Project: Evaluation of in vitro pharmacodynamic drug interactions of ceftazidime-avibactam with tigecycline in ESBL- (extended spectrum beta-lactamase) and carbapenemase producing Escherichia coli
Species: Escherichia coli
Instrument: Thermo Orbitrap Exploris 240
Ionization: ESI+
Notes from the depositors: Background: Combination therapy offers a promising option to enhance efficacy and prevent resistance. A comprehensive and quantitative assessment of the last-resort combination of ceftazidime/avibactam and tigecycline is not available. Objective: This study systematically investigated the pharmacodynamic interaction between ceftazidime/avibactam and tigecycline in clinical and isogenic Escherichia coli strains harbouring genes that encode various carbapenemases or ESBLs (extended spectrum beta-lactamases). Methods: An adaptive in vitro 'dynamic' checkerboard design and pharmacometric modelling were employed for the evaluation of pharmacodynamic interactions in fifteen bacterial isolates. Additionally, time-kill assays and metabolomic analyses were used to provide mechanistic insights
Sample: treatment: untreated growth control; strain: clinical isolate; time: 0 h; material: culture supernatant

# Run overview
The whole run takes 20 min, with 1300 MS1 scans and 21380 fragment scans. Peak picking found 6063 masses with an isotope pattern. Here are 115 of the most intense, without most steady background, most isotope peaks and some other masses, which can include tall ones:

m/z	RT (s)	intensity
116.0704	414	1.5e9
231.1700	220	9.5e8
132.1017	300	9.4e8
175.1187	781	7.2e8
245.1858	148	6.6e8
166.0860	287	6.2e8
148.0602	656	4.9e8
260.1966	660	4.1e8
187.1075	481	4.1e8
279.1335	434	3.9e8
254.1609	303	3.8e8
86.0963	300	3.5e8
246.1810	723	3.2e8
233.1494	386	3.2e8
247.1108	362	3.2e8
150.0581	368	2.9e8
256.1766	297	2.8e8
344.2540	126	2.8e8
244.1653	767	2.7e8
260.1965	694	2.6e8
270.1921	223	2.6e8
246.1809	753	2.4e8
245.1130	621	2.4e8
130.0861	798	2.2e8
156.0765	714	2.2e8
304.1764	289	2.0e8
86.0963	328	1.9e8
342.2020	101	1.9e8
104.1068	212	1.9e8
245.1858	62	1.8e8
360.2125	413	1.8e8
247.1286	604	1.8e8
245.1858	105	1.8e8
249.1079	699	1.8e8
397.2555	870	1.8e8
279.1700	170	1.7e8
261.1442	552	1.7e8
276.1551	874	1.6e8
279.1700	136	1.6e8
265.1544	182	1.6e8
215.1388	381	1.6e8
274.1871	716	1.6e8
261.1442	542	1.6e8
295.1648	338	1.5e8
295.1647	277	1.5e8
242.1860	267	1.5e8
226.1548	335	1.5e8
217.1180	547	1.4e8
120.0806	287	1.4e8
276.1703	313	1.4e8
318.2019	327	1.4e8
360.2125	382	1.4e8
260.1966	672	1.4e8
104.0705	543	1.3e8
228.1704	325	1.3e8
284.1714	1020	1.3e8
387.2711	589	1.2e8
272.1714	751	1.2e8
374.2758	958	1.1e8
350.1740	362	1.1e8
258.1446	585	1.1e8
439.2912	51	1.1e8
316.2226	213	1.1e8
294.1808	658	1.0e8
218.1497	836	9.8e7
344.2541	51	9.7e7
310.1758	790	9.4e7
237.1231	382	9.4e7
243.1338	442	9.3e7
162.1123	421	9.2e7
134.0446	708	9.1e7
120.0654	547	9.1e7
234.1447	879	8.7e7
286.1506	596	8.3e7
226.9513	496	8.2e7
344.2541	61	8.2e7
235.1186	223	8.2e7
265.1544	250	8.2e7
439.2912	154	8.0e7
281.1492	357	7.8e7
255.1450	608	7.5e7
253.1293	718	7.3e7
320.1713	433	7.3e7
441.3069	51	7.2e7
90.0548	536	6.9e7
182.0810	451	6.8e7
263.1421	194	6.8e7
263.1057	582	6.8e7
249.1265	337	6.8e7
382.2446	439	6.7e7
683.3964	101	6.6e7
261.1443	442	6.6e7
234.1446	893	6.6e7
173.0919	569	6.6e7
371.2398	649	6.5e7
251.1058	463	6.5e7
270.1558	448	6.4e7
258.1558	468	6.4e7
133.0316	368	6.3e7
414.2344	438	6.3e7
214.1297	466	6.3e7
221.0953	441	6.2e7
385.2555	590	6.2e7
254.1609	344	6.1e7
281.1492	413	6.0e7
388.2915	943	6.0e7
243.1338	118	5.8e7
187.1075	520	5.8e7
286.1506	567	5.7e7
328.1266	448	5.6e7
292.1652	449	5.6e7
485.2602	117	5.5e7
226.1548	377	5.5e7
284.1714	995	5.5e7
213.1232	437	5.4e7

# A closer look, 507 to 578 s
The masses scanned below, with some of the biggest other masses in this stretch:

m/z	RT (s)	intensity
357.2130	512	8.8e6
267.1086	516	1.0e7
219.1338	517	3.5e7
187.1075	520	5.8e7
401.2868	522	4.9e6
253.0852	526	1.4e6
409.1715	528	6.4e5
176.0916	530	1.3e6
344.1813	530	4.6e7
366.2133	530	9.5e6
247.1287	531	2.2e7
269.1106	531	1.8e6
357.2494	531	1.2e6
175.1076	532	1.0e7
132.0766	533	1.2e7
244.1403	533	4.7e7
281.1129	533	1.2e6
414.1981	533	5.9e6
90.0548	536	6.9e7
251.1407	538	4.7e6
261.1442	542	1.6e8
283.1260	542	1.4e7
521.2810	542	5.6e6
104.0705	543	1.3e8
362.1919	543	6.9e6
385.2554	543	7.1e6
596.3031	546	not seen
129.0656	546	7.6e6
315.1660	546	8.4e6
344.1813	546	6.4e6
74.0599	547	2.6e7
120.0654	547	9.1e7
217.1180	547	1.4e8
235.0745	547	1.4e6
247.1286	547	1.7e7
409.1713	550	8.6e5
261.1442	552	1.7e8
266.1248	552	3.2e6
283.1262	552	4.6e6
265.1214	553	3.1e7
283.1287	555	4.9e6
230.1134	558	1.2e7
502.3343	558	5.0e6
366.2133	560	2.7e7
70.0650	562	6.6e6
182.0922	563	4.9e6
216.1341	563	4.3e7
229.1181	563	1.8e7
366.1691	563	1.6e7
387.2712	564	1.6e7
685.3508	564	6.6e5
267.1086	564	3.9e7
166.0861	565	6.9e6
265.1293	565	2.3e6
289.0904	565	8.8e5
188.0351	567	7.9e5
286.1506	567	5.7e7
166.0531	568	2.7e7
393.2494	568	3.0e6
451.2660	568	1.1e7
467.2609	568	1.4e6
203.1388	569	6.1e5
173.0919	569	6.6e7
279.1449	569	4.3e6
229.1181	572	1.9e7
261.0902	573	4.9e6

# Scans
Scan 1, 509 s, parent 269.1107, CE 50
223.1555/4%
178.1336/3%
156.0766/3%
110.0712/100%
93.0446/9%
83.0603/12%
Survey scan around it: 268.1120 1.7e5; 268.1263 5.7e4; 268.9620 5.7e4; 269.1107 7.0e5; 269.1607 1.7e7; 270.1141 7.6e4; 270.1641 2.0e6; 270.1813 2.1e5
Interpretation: Composition C10H18N2NaO5+; not identified further. Another ion of the same compound would help confirm this. The spectrum may be mixed.

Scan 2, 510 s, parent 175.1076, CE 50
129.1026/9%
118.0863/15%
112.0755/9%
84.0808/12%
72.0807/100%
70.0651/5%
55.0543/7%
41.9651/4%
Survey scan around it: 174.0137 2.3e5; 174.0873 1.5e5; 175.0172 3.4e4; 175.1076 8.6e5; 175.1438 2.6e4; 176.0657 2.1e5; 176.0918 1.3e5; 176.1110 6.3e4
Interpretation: [M+H]+ of C7H14N2O3; a weak lead is Gly-Val, CC(C)C(NC(=O)CN)C(=O)O or something close to it. (p = 0.57). Class: Carboxylic acids and derivatives.
Annotated peaks: 129.1026 C6H13N2O+ (CH2O2 lost) | 118.0863 C5H12NO2+ (C2H3NO lost) | 112.0755 C6H10NO+ (CH5NO2 lost) | 84.0808 C5H10N+ (C2H5NO3 lost) | 72.0807 C4H10N+ | 70.0651 C4H8N+ | 55.0543 C4H7+

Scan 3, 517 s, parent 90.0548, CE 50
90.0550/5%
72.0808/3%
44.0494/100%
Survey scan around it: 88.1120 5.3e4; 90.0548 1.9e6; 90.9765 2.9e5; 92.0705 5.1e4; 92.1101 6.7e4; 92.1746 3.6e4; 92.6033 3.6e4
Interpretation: Tentatively Alanine, CC(N)C(=O)O (C3H7NO2, [M+H]+). (p = 0.51). Class: Carboxylic acids and derivatives.
Annotated peaks: 90.0550 precursor | 44.0494 C2H6N+ (CH2O2 lost)
Structure candidates for C3H7NO2 [M+H]+, most likely first: 0.51 Alanine, CC(N)C(=O)O | 0.13 Sarcosine, CNCC(=O)O | 0.36 something else

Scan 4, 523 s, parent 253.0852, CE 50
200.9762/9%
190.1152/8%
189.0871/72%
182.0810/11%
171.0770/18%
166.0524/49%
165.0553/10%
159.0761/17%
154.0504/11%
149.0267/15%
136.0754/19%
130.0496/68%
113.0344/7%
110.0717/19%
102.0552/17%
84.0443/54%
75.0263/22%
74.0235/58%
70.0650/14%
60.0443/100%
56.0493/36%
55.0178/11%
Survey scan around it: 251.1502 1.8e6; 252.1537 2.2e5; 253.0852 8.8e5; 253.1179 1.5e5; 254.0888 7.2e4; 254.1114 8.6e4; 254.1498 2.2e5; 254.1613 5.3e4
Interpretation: Ion C8H17N2O5S+, likely [M+H]+ of C8H16N2O5S; structure open. (p = 0.99). Class: Carboxylic acids and derivatives.
Annotated peaks: 189.0871 C7H13N2O4+ (CH4OS lost) | 171.0770 C7H11N2O3+ | 166.0524 C5H12NO3S+ (C3H5NO2 lost) | 159.0761 C6H11N2O3+ (C2H6O2S lost) | 154.0504 C7H8NO3+ | 149.0267 C5H9O3S+ | 136.0754 C8H10NO+ | 130.0496 C5H8NO3+ | 113.0344 C4H5N2O2+ | 102.0552 C4H8NO2+ | 84.0443 C4H6NO+ | 74.0235 C2H4NO2+ | 70.0650 C4H8N+ | 60.0443 C2H6NO+ | 56.0493 C3H6N+ | 55.0178 C3H3O+
Structure candidates for C8H16N2O5S [M+H]+, most likely first: 0.16 CS(=O)CCC(NC(=O)C(N)CO)C(=O)O (in silico) | 0.84 something else

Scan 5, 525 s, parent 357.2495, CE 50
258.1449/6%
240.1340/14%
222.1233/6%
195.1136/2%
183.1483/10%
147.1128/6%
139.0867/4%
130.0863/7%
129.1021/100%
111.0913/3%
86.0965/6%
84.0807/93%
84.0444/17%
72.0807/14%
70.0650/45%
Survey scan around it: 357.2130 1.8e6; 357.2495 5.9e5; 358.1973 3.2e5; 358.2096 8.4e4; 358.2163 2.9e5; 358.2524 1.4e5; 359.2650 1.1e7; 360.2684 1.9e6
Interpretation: Ion C17H33N4O4+, likely [M+H]+ of C17H32N4O4; structure open. (p = 0.99).
Annotated peaks: 258.1449 C11H20N3O4+ (C6H13N lost) | 240.1340 C11H18N3O3+ | 183.1483 C10H19N2O+ | 147.1128 C6H15N2O2+ | 139.0867 C7H11N2O+ | 130.0863 C6H12NO2+ | 129.1021 C6H13N2O+ | 86.0965 C5H12N+ | 84.0807 C5H10N+ | 84.0444 C4H6NO+ | 72.0807 C4H10N+ | 70.0650 C4H8N+

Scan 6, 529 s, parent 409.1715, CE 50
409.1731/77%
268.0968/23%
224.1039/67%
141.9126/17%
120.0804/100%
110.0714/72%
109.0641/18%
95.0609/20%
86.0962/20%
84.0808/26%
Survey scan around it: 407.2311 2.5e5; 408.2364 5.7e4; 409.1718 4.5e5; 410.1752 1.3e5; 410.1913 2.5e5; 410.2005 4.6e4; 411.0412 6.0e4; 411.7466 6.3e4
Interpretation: Candidate ion formulas, none certain: C18H25N4O7+, score 0.54. If right, neutral C18H24N4O7, [M+H]+. Under C18H25N4O7+: peaks explained: 268.0968 C16H14NO3+, 120.0804 C8H10N+, 110.0714 C5H8N3+, 109.0641 C7H9O+, 95.0609 C5H7N2+, 86.0962 C5H12N+, 84.0808 C5H10N+.

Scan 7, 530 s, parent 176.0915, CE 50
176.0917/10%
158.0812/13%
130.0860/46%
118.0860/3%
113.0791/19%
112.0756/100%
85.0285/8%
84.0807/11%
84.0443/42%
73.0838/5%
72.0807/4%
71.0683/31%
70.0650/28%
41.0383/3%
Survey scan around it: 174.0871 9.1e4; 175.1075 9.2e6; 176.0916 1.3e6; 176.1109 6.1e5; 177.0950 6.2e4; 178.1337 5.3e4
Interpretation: C7H13NO4, [M+H]+: CCNC(CCC(=O)O)C(=O)O or an isomer (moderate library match).
Annotated peaks: 176.0917 precursor | 158.0812 C7H12NO3+ (H2O lost) | 130.0860 C6H12NO2+ (CH2O2 lost) | 112.0756 C6H10NO+ (CH2O2 + H2O lost) | 85.0285 C4H5O2+ (C3H9NO2 lost) | 84.0807 C5H10N+ (C2H4O4 lost) | 84.0443 C4H6NO+ (C3H8O3 lost)

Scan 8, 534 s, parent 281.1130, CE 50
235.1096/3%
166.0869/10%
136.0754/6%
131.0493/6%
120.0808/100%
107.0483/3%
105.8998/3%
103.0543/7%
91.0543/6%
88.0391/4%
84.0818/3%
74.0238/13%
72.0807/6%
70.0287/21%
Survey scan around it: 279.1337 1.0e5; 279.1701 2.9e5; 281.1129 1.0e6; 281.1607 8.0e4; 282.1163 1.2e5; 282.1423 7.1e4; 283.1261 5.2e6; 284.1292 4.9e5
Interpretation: C13H16N2O5, [M+H]+: Asp-Phe or an isomer (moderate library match). NC(CC(=O)O)C(O)=NC(Cc1ccccc1)C(=O)O. Belongs to Organic acids and derivatives / Carboxylic acids and derivatives.
Annotated peaks: 131.0493 C9H7O+ | 120.0808 C8H10N+ | 107.0483 C7H7O+ | 103.0543 C8H7+ | 91.0543 C7H7+ | 88.0391 C3H6NO2+ | 70.0287 C3H4NO+

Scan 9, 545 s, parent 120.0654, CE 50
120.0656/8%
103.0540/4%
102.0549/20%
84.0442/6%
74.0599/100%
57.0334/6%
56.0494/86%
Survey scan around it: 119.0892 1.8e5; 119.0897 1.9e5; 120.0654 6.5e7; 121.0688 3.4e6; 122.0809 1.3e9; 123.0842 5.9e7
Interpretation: Ion C4H10NO3+, likely [M+H]+ of C4H9NO3; structure open. (p = 1.00).
Annotated peaks: 120.0656 precursor | 102.0549 C4H8NO2+ (H2O lost) | 84.0442 C4H6NO+ (2 H2O lost) | 74.0599 C3H8NO+ (CH2O2 lost) | 57.0334 C3H5O+ (CH5NO2 lost) | 56.0494 C3H6N+ (CH2O2 + H2O lost)
Structure candidates for C4H9NO3 [M+H]+, most likely first: 0.16 threonine, CC(O)C(N)C(=O)O | 0.84 something else

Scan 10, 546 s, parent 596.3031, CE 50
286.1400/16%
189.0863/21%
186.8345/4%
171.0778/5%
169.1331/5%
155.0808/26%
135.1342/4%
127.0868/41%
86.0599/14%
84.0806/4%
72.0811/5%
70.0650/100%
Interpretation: Composition C26H42N7O9+; not identified further. (p = 0.97). Class: Polypeptides.
Annotated peaks: 189.0863 C7H13N2O4+ | 169.1331 C9H17N2O+ | 155.0808 C7H11N2O2+ | 127.0868 C6H11N2O+ | 86.0599 C4H8NO+ | 84.0806 C5H10N+ | 72.0811 C4H10N+ | 70.0650 C4H8N+

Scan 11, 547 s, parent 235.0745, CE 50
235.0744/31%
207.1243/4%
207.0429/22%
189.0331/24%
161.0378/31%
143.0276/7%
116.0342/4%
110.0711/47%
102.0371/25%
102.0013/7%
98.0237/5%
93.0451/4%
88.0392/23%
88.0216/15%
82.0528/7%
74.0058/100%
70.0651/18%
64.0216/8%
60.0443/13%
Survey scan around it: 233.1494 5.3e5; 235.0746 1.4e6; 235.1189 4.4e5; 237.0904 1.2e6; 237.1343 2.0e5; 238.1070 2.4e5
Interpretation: Ion formula probably C8H15N2O4S+. (p = 0.84).
Annotated peaks: 235.0744 precursor | 207.0429 C6H11N2O4S+ (C2H4 lost) | 189.0331 C6H9N2O3S+ (C2H6O lost) | 161.0378 C5H9N2O2S+ (C3H6O2 lost) | 143.0276 C5H7N2OS+ (C3H8O3 lost) | 116.0342 C4H6NO3+ | 102.0371 C4H8NS+ | 102.0013 C3H4NOS+ | 98.0237 C4H4NO2+ | 88.0392 C3H6NO2+ | 88.0216 C3H6NS+ | 74.0058 C2H4NS+ | 70.0651 C4H8N+ | 64.0216 CH6NS+ | 60.0443 C2H6NO+

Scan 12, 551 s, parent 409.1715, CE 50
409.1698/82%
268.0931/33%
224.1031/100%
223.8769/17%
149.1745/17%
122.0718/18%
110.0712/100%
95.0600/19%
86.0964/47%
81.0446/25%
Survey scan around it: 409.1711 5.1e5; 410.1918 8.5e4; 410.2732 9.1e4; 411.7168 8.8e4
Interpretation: By mass alone: 110.0712 C5H8N3+, 95.0600 C5H7N2+, 86.0964 C5H12N+, 81.0446 C4H5N2+. Commonly read as 110.0712 (histidine immonium), 86.0964 (leucine or isoleucine immonium), though other structures fit. Candidate ion formulas, none certain: C18H25N4O7+, score 0.47.

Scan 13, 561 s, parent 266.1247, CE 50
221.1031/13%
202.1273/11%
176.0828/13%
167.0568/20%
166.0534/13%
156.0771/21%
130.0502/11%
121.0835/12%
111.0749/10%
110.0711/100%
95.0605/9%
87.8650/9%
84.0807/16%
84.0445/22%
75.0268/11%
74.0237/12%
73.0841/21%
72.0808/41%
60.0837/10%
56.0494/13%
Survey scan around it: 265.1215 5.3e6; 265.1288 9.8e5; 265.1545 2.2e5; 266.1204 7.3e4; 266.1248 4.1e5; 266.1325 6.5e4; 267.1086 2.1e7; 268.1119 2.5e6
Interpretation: Composition C10H21N2O4S+; not identified further. What was isolated is the M+1 isotope of that ion.

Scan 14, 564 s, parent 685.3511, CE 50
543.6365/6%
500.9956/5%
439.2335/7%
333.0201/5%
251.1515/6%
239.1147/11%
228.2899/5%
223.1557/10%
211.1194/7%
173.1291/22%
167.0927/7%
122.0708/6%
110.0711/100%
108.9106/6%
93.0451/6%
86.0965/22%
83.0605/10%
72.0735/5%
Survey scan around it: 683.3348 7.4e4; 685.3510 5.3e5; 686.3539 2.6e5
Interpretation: Ion C29H49N8O11+, likely [M+H]+ of C29H48N8O11; structure open. (p = 0.91).
Annotated peaks: 439.2335 C23H35O8+ | 239.1147 C12H17NO4+• | 223.1557 C11H19N4O+ | 211.1194 C9H15N4O2+ | 173.1291 C8H17N2O2+ | 167.0927 C7H11N4O+ | 122.0708 C6H8N3+ | 110.0711 C5H8N3+ | 93.0451 C5H5N2+ | 86.0965 C5H12N+ | 83.0605 C4H7N2+

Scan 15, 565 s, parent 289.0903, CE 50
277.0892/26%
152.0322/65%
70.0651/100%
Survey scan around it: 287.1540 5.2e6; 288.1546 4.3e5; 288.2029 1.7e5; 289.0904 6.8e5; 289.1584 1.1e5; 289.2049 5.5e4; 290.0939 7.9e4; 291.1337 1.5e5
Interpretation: Ion formula probably C11H14N4NaO4+. This scan alone may not settle the call. (p = 0.71).
Annotated peaks: 152.0322 C5H7NNaO3+ | 70.0651 C4H8N+
Structure candidates for C11H14N4O4 [M+Na]+, most likely first: 0.28 O=C1CCC(C(=O)NC(Cc2cnc[nH]2)C(=O)O)N1 | 0.72 something else

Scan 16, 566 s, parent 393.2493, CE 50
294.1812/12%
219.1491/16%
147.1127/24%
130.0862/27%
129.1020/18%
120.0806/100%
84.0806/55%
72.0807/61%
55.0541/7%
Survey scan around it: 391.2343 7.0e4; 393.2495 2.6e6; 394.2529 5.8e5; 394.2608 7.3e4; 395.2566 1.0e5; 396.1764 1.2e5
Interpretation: [M+H]+ of C20H32N4O4; a weak lead is valylphenylalanyllysine, CC(C)C(N)C(=O)NC(Cc1ccccc1)C(=O)NC(CCCCN)C(=O)O or something close to it. (p = 0.69).
Annotated peaks: 294.1812 C15H24N3O3+ (C5H9NO lost) | 219.1491 C13H19N2O+ | 147.1127 C6H15N2O2+ | 130.0862 C6H12NO2+ | 129.1020 C6H13N2O+ | 120.0806 C8H10N+ | 84.0806 C5H10N+ | 72.0807 C4H10N+ | 55.0541 C4H7+

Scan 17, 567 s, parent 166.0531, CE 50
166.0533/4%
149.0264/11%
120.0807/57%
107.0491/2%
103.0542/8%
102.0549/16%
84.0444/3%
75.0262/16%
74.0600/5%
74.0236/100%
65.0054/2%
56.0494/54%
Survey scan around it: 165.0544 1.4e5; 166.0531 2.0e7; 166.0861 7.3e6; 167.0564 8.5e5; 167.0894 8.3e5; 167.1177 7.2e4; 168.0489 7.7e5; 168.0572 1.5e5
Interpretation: Composition C5H12NO3S+; not identified further. (p = 1.00). Class: Carboxylic acids and derivatives.
Annotated peaks: 166.0533 precursor | 149.0264 C5H9O3S+ (NH3 lost) | 102.0549 C4H8NO2+ (CH4OS lost) | 74.0600 C3H8NO+ (C2H4O2S lost) | 74.0236 C2H4NO2+ (C3H8OS lost) | 56.0494 C3H6N+

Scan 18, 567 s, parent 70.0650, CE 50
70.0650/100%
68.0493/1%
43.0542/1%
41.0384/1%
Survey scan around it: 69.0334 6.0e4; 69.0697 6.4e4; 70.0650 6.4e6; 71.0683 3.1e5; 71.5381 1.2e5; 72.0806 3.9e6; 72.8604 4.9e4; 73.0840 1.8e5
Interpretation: Composition C4H8N+; not identified further. (p = 0.99).
Annotated peaks: 70.0650 precursor | 43.0542 C3H7+ (HCN lost) | 41.0384 C3H5+ (CH3N lost)

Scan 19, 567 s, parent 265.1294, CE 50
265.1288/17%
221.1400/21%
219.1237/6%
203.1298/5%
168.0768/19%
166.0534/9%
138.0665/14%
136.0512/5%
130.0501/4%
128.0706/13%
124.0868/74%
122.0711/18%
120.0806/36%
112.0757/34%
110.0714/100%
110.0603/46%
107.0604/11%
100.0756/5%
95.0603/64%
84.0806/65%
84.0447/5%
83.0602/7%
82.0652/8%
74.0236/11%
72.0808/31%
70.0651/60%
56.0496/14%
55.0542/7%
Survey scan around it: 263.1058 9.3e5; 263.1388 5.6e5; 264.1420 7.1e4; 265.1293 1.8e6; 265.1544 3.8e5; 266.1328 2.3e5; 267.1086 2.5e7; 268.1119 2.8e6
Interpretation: Ion formula probably C12H17N4O3+. (p = 0.76).
Annotated peaks: 265.1288 precursor | 219.1237 C11H15N4O+ (CH2O2 lost) | 203.1298 C11H15N4+ (CH2O3 lost) | 168.0768 C7H10N3O2+ (C5H7NO lost) | 138.0665 C6H8N3O+ | 136.0512 C6H6N3O+ | 130.0501 C5H8NO3+ | 128.0706 C6H10NO2+ | 124.0868 C6H10N3+ | 122.0711 C6H8N3+ | 120.0806 C8H10N+ | 112.0757 C6H10NO+ | 110.0714 C5H8N3+ | 110.0603 C6H8NO+ | 107.0604 C6H7N2+ | 100.0756 C5H10NO+ | 95.0603 C5H7N2+ | 84.0806 C5H10N+ | 84.0447 C4H6NO+ | 83.0602 C4H7N2+ | 82.0652 C5H8N+ | 74.0236 C2H4NO2+ | 72.0808 C4H10N+ | 70.0651 C4H8N+ | 56.0496 C3H6N+ | 55.0542 C4H7+

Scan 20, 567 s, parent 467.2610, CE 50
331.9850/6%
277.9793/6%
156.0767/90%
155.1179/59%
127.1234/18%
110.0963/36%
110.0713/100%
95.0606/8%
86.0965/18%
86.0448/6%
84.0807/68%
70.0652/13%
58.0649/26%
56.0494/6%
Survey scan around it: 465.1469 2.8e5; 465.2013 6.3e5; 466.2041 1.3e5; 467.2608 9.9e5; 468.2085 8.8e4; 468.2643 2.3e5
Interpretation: Candidate ion formulas, none certain: C21H35N6O6+, score 0.85. If right, neutral C21H34N6O6, [M+H]+. Under C21H35N6O6+: assigned product ions: 156.0767 C6H10N3O2+, 155.1179 C8H15N2O+, 127.1234 C7H15N2+, 110.0963 C7H12N+, 110.0713 C5H8N3+, 95.0606 C5H7N2+, 86.0965 C5H12N+, 84.0807 C5H10N+, 70.0652 C4H8N+, 58.0649 C3H8N+, 56.0494 C3H6N+.

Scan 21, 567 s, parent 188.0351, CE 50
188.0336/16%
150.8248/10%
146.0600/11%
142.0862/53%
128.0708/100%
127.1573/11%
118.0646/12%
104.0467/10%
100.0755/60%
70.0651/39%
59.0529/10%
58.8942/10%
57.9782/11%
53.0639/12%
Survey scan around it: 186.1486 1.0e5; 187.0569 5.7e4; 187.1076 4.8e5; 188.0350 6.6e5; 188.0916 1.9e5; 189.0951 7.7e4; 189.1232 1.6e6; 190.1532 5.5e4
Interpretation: Composition C5H11NNaO3S+; not identified further. Another ion of the same compound would help confirm this. Some main peaks are unassigned, so the spectrum may be mixed.

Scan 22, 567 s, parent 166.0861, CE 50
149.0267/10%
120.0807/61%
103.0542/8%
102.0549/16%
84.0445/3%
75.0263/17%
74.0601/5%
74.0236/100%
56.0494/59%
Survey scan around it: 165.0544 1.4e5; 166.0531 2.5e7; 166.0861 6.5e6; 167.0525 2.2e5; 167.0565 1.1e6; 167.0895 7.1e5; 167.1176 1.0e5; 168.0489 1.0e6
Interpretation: [M+H]+ of C9H11NO2, probably Phenylalanine, NC(Cc1ccccc1)C(=O)O. (p = 0.85) Class: Carboxylic acids and derivatives. The spectrum may be mixed.
Annotated peaks: 120.0807 C8H10N+ phenylalanine immonium | 103.0542 C8H7+ (CH5NO2 lost) | 102.0549 C4H8NO2+ (C5H4 lost) | 74.0601 C3H8NO+ (C6H4O lost) | 74.0236 C2H4NO2+ (C7H8 lost) | 56.0494 C3H6N+
Structure candidates for C9H11NO2 [M+H]+, most likely first: 0.85 Phenylalanine, NC(Cc1ccccc1)C(=O)O | 0.15 something else

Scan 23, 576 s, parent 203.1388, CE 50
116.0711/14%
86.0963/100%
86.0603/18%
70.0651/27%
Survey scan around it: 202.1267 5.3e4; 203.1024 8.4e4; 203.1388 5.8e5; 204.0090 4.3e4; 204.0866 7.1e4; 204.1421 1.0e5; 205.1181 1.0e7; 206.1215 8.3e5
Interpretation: Composition C9H19N2O3+; not identified further. (p = 0.99). Class: Carboxylic acids and derivatives.
Annotated peaks: 116.0711 C5H10NO2+ (C4H9NO lost) | 86.0963 C5H12N+ | 86.0603 C4H8NO+ | 70.0651 C4H8N+

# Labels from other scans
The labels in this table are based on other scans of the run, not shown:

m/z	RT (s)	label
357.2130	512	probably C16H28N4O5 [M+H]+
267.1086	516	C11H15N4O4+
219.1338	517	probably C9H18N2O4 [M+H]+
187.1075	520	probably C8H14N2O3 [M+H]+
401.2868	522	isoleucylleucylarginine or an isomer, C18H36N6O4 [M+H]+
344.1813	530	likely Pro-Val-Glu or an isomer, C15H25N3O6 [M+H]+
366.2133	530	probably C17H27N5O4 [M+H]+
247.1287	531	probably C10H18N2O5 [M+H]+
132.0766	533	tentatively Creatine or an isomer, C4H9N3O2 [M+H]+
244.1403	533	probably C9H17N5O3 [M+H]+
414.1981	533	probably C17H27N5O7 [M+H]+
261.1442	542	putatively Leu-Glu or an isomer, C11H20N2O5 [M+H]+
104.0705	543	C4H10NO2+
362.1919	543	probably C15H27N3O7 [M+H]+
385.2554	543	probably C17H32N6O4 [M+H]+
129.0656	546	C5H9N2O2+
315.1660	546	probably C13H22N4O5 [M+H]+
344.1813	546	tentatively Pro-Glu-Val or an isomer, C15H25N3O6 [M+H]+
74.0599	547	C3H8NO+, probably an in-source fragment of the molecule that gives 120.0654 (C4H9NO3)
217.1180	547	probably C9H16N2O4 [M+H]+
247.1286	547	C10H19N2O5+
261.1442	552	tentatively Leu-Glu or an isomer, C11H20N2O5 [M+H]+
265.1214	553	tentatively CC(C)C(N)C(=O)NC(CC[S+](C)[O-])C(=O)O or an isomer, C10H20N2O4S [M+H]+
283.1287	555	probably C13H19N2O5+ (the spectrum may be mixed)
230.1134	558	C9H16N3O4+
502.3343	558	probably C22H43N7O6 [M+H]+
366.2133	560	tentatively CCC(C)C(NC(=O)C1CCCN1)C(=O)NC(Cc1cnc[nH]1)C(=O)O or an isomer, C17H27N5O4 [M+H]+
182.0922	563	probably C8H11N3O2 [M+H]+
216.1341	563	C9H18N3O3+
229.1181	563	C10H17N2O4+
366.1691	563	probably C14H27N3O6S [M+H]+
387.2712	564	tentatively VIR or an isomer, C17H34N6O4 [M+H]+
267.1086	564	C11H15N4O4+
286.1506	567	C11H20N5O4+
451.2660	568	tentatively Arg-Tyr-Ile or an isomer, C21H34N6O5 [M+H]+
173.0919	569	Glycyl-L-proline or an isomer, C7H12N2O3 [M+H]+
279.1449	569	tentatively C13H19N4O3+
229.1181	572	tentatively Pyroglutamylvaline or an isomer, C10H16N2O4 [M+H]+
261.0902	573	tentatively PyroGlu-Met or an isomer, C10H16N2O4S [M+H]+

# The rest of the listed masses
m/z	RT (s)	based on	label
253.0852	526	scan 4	probably C8H16N2O5S [M+H]+
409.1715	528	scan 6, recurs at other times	no label (perhaps background, or a peak's tail)
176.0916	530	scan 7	tentatively CCNC(CCC(=O)O)C(=O)O or an isomer, C7H13NO4 [M+H]+
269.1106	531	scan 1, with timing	probably [M+Na]+ of the molecule that gives 247.1287 (C10H18N2O5)
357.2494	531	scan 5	probably C17H32N4O4 [M+H]+
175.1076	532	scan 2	tentatively Gly-Val or an isomer, C7H14N2O3 [M+H]+
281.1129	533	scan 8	tentatively Asp-Phe or an isomer, C13H16N2O5 [M+H]+
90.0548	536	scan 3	tentatively Alanine, C3H7NO2 [M+H]+
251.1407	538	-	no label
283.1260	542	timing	probably [M+Na]+ of the molecule that gives 261.1442 (putatively Leu-Glu or an isomer)
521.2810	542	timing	probably [2M+H]+ of the molecule that gives 261.1442 (putatively Leu-Glu or an isomer)
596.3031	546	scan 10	C26H42N7O9+ (not in the survey scan, so doubtful)
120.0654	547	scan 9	probably C4H9NO3 [M+H]+
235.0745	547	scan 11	tentatively C8H15N2O4S+
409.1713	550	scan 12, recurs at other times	no label (perhaps background, or a peak's tail)
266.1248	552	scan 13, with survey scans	probably an isotope peak of 265.1214
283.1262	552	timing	probably [M+Na]+ of the molecule that gives 261.1442 (tentatively Leu-Glu or an isomer)
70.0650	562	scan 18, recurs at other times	C4H8N+ (perhaps background, or a peak's tail)
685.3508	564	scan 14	probably C29H48N8O11 [M+H]+
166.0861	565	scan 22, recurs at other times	likely Phenylalanine, C9H11NO2 [M+H]+ (the spectrum may be mixed) (perhaps background, or a peak's tail)
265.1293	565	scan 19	tentatively C12H17N4O3+
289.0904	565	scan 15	tentatively C11H14N4NaO4+
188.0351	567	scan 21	probably C5H11NNaO3S+ (the spectrum may be mixed)
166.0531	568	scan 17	C5H12NO3S+
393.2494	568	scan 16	tentatively valylphenylalanyllysine or an isomer, C20H32N4O4 [M+H]+
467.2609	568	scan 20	no label
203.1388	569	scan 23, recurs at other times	C9H19N2O3+ (perhaps background, or a peak's tail)

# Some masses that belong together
- At 531 s, 2 masses probably come from one molecule, C10H18N2O5: 247.1287 [M+H]+ and 269.1106 [M+Na]+.
- At 542 s, 3 masses probably come from one molecule, putatively Leu-Glu or an isomer (C11H20N2O5): 261.1442 [M+H]+, 283.1260 [M+Na]+ and 521.2810 [2M+H]+.
- At 547 s, 2 masses probably come from one molecule, C4H9NO3: 120.0654 [M+H]+ and 74.0599 fragment.
- At 552 s, 2 masses probably come from one molecule, tentatively Leu-Glu or an isomer (C11H20N2O5): 261.1442 [M+H]+ and 283.1262 [M+Na]+.